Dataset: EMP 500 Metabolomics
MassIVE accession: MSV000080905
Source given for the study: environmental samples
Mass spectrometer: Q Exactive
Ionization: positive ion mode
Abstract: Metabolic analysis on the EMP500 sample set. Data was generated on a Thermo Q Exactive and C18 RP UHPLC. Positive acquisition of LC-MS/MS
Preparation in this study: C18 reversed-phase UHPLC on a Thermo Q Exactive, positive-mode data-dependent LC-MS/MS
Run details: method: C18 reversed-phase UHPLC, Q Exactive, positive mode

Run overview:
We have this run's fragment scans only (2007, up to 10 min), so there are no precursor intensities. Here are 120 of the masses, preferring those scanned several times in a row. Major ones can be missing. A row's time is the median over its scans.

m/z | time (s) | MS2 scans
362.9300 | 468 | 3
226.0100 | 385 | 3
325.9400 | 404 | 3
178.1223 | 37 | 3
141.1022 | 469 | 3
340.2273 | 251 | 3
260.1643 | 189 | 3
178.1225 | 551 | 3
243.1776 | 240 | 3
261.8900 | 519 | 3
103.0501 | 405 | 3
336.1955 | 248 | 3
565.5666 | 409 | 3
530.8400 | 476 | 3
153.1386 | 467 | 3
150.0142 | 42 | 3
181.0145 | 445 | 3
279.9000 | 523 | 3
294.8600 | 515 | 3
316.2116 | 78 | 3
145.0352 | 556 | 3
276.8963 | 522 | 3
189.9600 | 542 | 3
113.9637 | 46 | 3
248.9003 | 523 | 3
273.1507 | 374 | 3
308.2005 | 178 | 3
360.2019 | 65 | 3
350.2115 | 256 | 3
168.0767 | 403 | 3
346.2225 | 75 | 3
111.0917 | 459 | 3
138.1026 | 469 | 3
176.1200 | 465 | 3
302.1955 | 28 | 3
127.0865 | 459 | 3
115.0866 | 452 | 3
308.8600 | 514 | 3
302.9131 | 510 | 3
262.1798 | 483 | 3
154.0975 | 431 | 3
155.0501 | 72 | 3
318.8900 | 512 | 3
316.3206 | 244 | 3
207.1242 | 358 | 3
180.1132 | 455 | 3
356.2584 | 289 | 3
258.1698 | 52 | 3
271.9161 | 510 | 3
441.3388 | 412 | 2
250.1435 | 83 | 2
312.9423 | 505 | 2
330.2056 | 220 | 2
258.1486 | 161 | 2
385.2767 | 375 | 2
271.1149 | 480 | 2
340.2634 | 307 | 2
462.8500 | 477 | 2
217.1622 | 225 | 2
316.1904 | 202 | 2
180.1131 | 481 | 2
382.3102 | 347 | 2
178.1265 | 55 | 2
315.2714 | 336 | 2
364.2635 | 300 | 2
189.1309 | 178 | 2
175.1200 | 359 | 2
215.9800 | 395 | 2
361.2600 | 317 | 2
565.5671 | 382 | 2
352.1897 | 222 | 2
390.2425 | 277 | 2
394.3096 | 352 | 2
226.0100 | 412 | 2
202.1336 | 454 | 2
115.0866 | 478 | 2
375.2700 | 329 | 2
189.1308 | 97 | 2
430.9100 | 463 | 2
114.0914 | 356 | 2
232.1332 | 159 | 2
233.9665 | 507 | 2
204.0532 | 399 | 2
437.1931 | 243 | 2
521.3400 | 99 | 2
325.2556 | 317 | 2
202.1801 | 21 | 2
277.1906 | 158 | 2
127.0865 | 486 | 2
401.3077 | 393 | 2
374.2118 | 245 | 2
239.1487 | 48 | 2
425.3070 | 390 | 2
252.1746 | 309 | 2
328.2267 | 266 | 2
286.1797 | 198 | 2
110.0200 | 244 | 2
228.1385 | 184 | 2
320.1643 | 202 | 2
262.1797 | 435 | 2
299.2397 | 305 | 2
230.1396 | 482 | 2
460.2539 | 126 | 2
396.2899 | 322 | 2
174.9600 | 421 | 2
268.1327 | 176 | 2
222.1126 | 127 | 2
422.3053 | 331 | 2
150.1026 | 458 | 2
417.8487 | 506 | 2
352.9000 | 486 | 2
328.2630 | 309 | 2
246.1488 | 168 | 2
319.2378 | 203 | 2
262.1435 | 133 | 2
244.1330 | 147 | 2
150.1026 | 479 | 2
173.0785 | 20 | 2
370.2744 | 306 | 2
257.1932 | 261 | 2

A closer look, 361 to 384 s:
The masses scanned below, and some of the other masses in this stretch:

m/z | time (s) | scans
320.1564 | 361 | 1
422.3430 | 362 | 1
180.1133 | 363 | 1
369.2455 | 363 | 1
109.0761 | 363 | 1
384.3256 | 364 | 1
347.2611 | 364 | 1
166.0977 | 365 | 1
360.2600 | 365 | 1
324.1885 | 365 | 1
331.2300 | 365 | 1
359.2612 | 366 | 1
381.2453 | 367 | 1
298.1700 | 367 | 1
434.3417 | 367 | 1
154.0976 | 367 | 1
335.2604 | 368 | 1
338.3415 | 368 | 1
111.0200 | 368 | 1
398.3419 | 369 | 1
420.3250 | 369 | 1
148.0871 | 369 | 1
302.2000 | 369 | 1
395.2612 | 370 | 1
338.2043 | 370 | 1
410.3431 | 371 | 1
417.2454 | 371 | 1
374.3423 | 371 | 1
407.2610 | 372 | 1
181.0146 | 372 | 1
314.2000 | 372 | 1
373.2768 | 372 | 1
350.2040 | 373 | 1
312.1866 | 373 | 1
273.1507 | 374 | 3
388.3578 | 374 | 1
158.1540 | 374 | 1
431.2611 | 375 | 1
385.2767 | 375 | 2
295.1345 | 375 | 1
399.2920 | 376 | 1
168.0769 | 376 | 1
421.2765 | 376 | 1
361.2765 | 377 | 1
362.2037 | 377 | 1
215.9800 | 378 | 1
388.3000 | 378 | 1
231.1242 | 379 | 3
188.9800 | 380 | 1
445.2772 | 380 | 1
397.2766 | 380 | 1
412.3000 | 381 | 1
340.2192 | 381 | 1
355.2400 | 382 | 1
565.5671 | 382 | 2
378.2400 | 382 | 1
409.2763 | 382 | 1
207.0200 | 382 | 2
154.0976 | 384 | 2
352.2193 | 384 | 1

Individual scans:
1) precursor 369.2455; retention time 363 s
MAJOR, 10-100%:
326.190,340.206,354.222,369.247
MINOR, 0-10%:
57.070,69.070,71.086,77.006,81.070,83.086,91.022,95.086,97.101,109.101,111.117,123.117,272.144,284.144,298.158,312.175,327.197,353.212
Ranked ion formulas (unconfirmed): C21H37O3S+ 0.24. Small ions: 123.117 C9H15+, 111.117 C8H15+, 109.101 C8H13+, 97.101 C7H13+, 95.086 C7H11+, 83.086 C6H11+, 81.070 C6H9+, 71.086 C5H11+, 69.070 C5H9+, 57.070 C4H9+.

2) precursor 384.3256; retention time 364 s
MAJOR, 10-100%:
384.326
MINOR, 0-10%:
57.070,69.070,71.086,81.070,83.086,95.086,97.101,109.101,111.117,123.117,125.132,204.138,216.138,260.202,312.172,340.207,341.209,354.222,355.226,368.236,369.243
Best ion formula, uncertain: C26H42NO+.
Assigned peaks: 57.070 C4H9+; 69.070 C5H9+; 71.086 C5H11+; 81.070 C6H9+; 83.086 C6H11+; 95.086 C7H11+; 97.101 C7H13+; 109.101 C8H13+; 111.117 C8H15+; 123.117 C9H15+; 125.132 C9H17+; 204.138 C13H18NO+ loss of C13H24; 216.138 C14H18NO+ loss of C12H24; 260.202 C17H26NO+ loss of C9H16; 384.326 C26H42NO+ precursor

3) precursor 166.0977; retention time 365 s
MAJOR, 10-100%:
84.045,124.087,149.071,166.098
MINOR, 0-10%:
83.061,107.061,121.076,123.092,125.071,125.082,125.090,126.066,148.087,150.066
Ion formula C8H12N3O+; adduct and structure open.
Assigned peaks: 83.061 C4H7N2+ loss of C4H5NO; 84.045 C4H6NO+ loss of C4H6N2; 124.087 C6H10N3+ loss of C2H2O; 125.071 C6H9N2O+ loss of C2H3N; 148.087 C8H10N3+ loss of H2O; 149.071 C8H9N2O+ loss of NH3; 166.098 C8H12N3O+ precursor

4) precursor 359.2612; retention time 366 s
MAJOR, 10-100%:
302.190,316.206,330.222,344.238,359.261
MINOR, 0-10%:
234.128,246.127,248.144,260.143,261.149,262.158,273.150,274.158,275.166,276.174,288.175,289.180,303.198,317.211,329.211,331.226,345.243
Ranked ion formulas (unconfirmed): C20H39O3S+ 0.18. Neutral losses: C4H8 to 303.198.

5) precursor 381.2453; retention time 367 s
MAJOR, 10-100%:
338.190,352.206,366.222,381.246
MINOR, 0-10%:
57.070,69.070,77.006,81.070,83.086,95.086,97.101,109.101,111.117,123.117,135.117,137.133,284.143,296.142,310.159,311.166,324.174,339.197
Neutral losses: C3H6 to 339.197. Small ions: 137.133 C10H17+, 135.117 C10H15+, 123.117 C9H15+, 111.117 C8H15+, 109.101 C8H13+, 97.101 C7H13+, 95.086 C7H11+, 83.086 C6H11+, 81.070 C6H9+, 69.070 C5H9+, 57.070 C4H9+.

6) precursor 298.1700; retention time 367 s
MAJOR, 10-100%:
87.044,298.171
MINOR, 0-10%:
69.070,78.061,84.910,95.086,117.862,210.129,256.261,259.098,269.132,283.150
Small ions: 95.086 C7H11+, 87.044 C4H7O2+, 69.070 C5H9+.

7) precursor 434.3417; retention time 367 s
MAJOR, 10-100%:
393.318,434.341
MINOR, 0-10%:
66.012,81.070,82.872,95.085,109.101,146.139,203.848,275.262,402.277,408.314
Small ions: 146.139 C5H16N5+, 109.101 C8H13+, 95.085 C7H11+, 81.070 C6H9+.

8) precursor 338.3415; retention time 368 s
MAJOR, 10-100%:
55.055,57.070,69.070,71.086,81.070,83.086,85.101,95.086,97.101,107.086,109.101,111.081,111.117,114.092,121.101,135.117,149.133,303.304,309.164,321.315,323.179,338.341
FA 22:1 amide, C22H43NO, [M+H]+ (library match).
Assigned peaks: 55.055 C4H7+; 57.070 C4H9+; 69.070 C5H9+; 71.086 C5H11+; 81.070 C6H9+; 83.086 C6H11+; 85.101 C6H13+; 95.086 C7H11+; 97.101 C7H13+; 107.086 C8H11+; 109.101 C8H13+; 111.081 C7H11O+; 111.117 C8H15+; 114.092 C6H12NO+; 121.101 C9H13+; 135.117 C10H15+; 149.133 C11H17+; 303.304 C22H39+ loss of H2O + NH3; 321.315 C22H41O+ loss of NH3; 338.341 C22H44NO+ precursor

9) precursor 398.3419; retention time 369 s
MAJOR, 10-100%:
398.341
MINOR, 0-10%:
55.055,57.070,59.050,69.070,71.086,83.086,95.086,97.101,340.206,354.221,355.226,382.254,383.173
Best ion formula, uncertain: C27H44NO+.
Assigned peaks: 55.055 C4H7+; 57.070 C4H9+; 59.050 C3H7O+; 69.070 C5H9+; 71.086 C5H11+; 83.086 C6H11+; 95.086 C7H11+; 97.101 C7H13+; 398.341 C27H44NO+ precursor

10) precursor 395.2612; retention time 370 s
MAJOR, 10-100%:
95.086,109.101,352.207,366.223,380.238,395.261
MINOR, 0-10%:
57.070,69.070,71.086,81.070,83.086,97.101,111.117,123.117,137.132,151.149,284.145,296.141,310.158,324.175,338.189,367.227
Ranked ion formulas (unconfirmed): C23H39O3S+ 0.27. Small ions: 151.149 C11H19+, 137.132 C10H17+, 123.117 C9H15+, 111.117 C8H15+, 109.101 C8H13+, 97.101 C7H13+, 95.086 C7H11+, 83.086 C6H11+, 81.070 C6H9+, 71.086 C5H11+, 69.070 C5H9+, 57.070 C4H9+.

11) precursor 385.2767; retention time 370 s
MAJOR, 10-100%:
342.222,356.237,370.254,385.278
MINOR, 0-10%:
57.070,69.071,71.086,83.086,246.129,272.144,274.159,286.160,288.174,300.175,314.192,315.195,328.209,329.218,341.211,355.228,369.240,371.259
Ranked ion formulas (unconfirmed): C22H41O3S+ 0.12. Small ions: 83.086 C6H11+, 71.086 C5H11+, 69.071 C5H9+, 57.070 C4H9+.

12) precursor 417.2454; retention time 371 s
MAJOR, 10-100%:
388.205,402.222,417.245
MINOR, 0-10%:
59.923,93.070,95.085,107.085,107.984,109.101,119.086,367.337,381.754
Ranked ion formulas (unconfirmed): C25H37O3S+ 0.61. Under C25H37O3S+: fragment formulas: 119.086 C9H11+, 109.101 C8H13+, 107.085 C8H11+, 95.085 C7H11+, 93.070 C7H9+.

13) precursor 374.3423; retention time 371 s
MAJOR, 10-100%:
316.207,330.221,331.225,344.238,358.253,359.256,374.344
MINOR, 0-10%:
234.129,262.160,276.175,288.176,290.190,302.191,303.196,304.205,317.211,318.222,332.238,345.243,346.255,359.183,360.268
Ion formula C25H44NO+; adduct and structure open. A better scan would help confirm this.

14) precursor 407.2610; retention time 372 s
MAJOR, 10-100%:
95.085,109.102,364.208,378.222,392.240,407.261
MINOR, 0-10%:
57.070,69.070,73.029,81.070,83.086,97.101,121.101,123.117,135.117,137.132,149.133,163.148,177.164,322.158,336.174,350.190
Small ions: 163.148 C12H19+, 149.133 C11H17+, 137.132 C10H17+, 135.117 C10H15+, 123.117 C9H15+, 121.101 C9H13+, 109.102 C8H13+, 97.101 C7H13+, 95.085 C7H11+, 83.086 C6H11+, 81.070 C6H9+, 73.029 C3H5O2+, 69.070 C5H9+, 57.070 C4H9+.

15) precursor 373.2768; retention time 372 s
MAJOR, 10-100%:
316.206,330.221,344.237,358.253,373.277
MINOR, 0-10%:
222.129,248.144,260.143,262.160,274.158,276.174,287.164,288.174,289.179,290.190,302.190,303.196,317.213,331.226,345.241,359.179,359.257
Ranked ion formulas (unconfirmed): C21H41O3S+ 0.09.

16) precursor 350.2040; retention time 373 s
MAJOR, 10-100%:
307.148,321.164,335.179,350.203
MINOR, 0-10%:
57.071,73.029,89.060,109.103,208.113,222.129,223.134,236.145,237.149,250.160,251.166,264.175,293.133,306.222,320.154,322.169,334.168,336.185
Small ions: 89.060 C4H9O2+, 73.029 C3H5O2+, 57.071 C4H9+. Commonly read as 89.060 (polyethylene glycol unit), though other structures fit.

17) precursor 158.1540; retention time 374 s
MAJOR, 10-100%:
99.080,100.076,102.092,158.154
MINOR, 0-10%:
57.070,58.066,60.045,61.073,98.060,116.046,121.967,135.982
Likely formula C9H19NO ([M+H]+, ion C9H20NO+).
Possible structures for C9H19NO [M+H]+ (probability): N,N-dibutylformamide, CCCCN(C=O)CCCC 0.08; N-heptylacetamide, CCCCCCCNC(C)=O 0.05; 3-methyl-N-propylpentanamide, CCCNC(=O)CC(C)CC 0.05; something else 0.82
Assigned peaks: 57.070 C4H9+ loss of C5H11NO; 58.066 C3H8N+ loss of C6H12O; 60.045 C2H6NO+ loss of C7H14; 99.080 C6H11O+ loss of C3H9N; 100.076 C5H10NO+ loss of C4H10; 102.092 C5H12NO+ loss of C4H8; 158.154 C9H20NO+ precursor

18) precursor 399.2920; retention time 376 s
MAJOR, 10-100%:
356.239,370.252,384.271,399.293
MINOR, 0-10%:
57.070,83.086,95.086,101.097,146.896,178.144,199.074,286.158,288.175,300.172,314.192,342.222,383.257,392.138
Small ions: 101.097 C6H13O+, 95.086 C7H11+, 83.086 C6H11+, 57.070 C4H9+.

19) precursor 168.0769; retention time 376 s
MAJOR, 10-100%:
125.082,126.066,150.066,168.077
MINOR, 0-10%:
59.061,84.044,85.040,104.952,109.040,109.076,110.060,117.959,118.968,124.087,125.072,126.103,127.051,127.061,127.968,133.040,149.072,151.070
Likely formula C7H9N3O2 ([M+H]+, ion C7H10N3O2+).
Possible structures for C7H9N3O2 [M+H]+ (probability): N-(6-methoxypyrimidin-4-yl)acetamide, COc1cc(NC(C)=O)ncn1 0.06; CC(=O)c1c(N)nc(C)[nH]c1=O (in silico) 0.04; N-(2-methyl-6-oxo-1H-pyrimidin-4-yl)acetamide, CC(=O)Nc1cc(=O)[nH]c(C)n1 (in silico) 0.03; something else 0.87
Assigned peaks: 109.040 C5H5N2O+ loss of C2H5NO; 126.066 C5H8N3O+ loss of C2H2O; 127.051 C5H7N2O2+ loss of C2H3N; 150.066 C7H8N3O+ loss of H2O; 168.077 C7H10N3O2+ precursor

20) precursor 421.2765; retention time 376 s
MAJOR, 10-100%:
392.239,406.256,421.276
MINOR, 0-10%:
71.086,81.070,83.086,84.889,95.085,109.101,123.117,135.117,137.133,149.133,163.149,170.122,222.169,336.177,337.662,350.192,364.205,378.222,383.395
Small ions: 163.149 C12H19+, 149.133 C11H17+, 137.133 C10H17+, 135.117 C10H15+, 123.117 C9H15+, 109.101 C8H13+, 95.085 C7H11+, 83.086 C6H11+, 81.070 C6H9+, 71.086 C5H11+.

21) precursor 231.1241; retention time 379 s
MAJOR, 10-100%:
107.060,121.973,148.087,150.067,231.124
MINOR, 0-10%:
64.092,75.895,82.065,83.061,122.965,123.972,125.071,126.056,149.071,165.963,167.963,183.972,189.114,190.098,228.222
Ion formula C12H15N4O+; adduct and structure open.
Assigned peaks: 82.065 C5H8N+ loss of C7H7N3O; 83.061 C4H7N2+ loss of C8H8N2O; 107.060 C6H7N2+ loss of C6H8N2O; 125.071 C6H9N2O+ loss of C6H6N2; 148.087 C8H10N3+ loss of C4H5NO; 149.071 C8H9N2O+ loss of C4H6N2; 150.067 C7H8N3O+ loss of C5H7N; 189.114 C10H13N4+ loss of C2H2O; 190.098 C10H12N3O+ loss of C2H3N; 231.124 C12H15N4O+ precursor

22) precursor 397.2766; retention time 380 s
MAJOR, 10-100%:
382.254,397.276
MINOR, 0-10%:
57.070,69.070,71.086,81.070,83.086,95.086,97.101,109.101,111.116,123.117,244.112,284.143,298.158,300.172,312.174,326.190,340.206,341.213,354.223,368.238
Neutral losses: C4H8 to 341.213. Small ions: 123.117 C9H15+, 111.116 C8H15+, 109.101 C8H13+, 97.101 C7H13+, 95.086 C7H11+, 83.086 C6H11+, 81.070 C6H9+, 71.086 C5H11+, 69.070 C5H9+, 57.070 C4H9+.

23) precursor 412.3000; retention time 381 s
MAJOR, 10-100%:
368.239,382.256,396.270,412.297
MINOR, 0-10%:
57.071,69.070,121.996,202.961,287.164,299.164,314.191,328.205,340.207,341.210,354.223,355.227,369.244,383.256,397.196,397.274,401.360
Small ions: 69.070 C5H9+, 57.071 C4H9+.

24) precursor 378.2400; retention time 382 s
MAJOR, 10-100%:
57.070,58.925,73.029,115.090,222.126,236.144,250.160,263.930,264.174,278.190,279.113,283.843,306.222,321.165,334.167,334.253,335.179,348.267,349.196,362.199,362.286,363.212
Small ions: 73.029 C3H5O2+, 57.070 C4H9+.

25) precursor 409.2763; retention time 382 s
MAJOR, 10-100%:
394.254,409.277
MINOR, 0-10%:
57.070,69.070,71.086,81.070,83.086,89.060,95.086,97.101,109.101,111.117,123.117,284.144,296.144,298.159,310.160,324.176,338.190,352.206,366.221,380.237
Ranked ion formulas (unconfirmed): C24H41O3S+ 0.12. Small ions: 123.117 C9H15+, 111.117 C8H15+, 109.101 C8H13+, 97.101 C7H13+, 95.086 C7H11+, 89.060 C4H9O2+, 83.086 C6H11+, 81.070 C6H9+, 71.086 C5H11+, 69.070 C5H9+, 57.070 C4H9+. Commonly read as 89.060 (polyethylene glycol unit), though other structures fit.

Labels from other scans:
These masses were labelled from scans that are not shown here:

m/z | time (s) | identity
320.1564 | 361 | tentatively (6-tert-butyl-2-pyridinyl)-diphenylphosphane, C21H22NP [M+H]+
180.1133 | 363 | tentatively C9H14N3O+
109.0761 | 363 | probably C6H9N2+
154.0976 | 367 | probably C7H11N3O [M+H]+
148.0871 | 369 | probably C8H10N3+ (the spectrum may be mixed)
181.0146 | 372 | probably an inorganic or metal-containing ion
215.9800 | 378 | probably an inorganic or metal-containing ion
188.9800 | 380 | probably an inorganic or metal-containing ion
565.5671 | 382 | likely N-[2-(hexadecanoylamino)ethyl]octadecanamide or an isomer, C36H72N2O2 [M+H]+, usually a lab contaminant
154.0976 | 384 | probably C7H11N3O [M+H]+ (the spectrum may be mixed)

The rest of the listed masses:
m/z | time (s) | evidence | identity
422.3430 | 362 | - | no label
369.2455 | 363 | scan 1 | no label
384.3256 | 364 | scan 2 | tentatively C26H42NO+
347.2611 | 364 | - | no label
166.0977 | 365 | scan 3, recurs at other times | C8H12N3O+ (perhaps background, or a peak's tail)
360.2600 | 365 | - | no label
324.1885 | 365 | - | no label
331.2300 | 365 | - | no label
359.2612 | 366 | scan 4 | no label
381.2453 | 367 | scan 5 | no label
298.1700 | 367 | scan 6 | no label
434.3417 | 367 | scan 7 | no label
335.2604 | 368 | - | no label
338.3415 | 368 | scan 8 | putatively FA 22:1 amide, C22H43NO [M+H]+, usually a lab contaminant
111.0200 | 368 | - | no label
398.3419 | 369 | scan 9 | tentatively C27H44NO+
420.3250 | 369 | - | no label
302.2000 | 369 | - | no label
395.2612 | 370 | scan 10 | no label
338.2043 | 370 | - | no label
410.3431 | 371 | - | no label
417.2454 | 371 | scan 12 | no label
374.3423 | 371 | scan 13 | probably C25H44NO+
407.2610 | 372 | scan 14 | no label
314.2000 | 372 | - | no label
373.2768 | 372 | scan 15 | no label
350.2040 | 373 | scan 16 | no label
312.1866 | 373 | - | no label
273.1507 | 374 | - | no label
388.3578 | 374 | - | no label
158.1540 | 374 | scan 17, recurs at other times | probably C9H19NO [M+H]+ (perhaps background, or a peak's tail)
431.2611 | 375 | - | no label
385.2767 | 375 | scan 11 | no label
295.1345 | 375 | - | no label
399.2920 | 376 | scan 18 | no label
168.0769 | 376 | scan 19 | probably C7H9N3O2 [M+H]+
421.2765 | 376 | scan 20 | no label
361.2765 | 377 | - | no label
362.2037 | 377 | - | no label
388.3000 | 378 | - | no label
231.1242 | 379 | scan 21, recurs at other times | C12H15N4O+ (perhaps background, or a peak's tail)
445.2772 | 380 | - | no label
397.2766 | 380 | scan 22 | no label
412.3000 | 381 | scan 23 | no label
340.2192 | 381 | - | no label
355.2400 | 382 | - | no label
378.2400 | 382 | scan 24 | no label
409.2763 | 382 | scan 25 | no label
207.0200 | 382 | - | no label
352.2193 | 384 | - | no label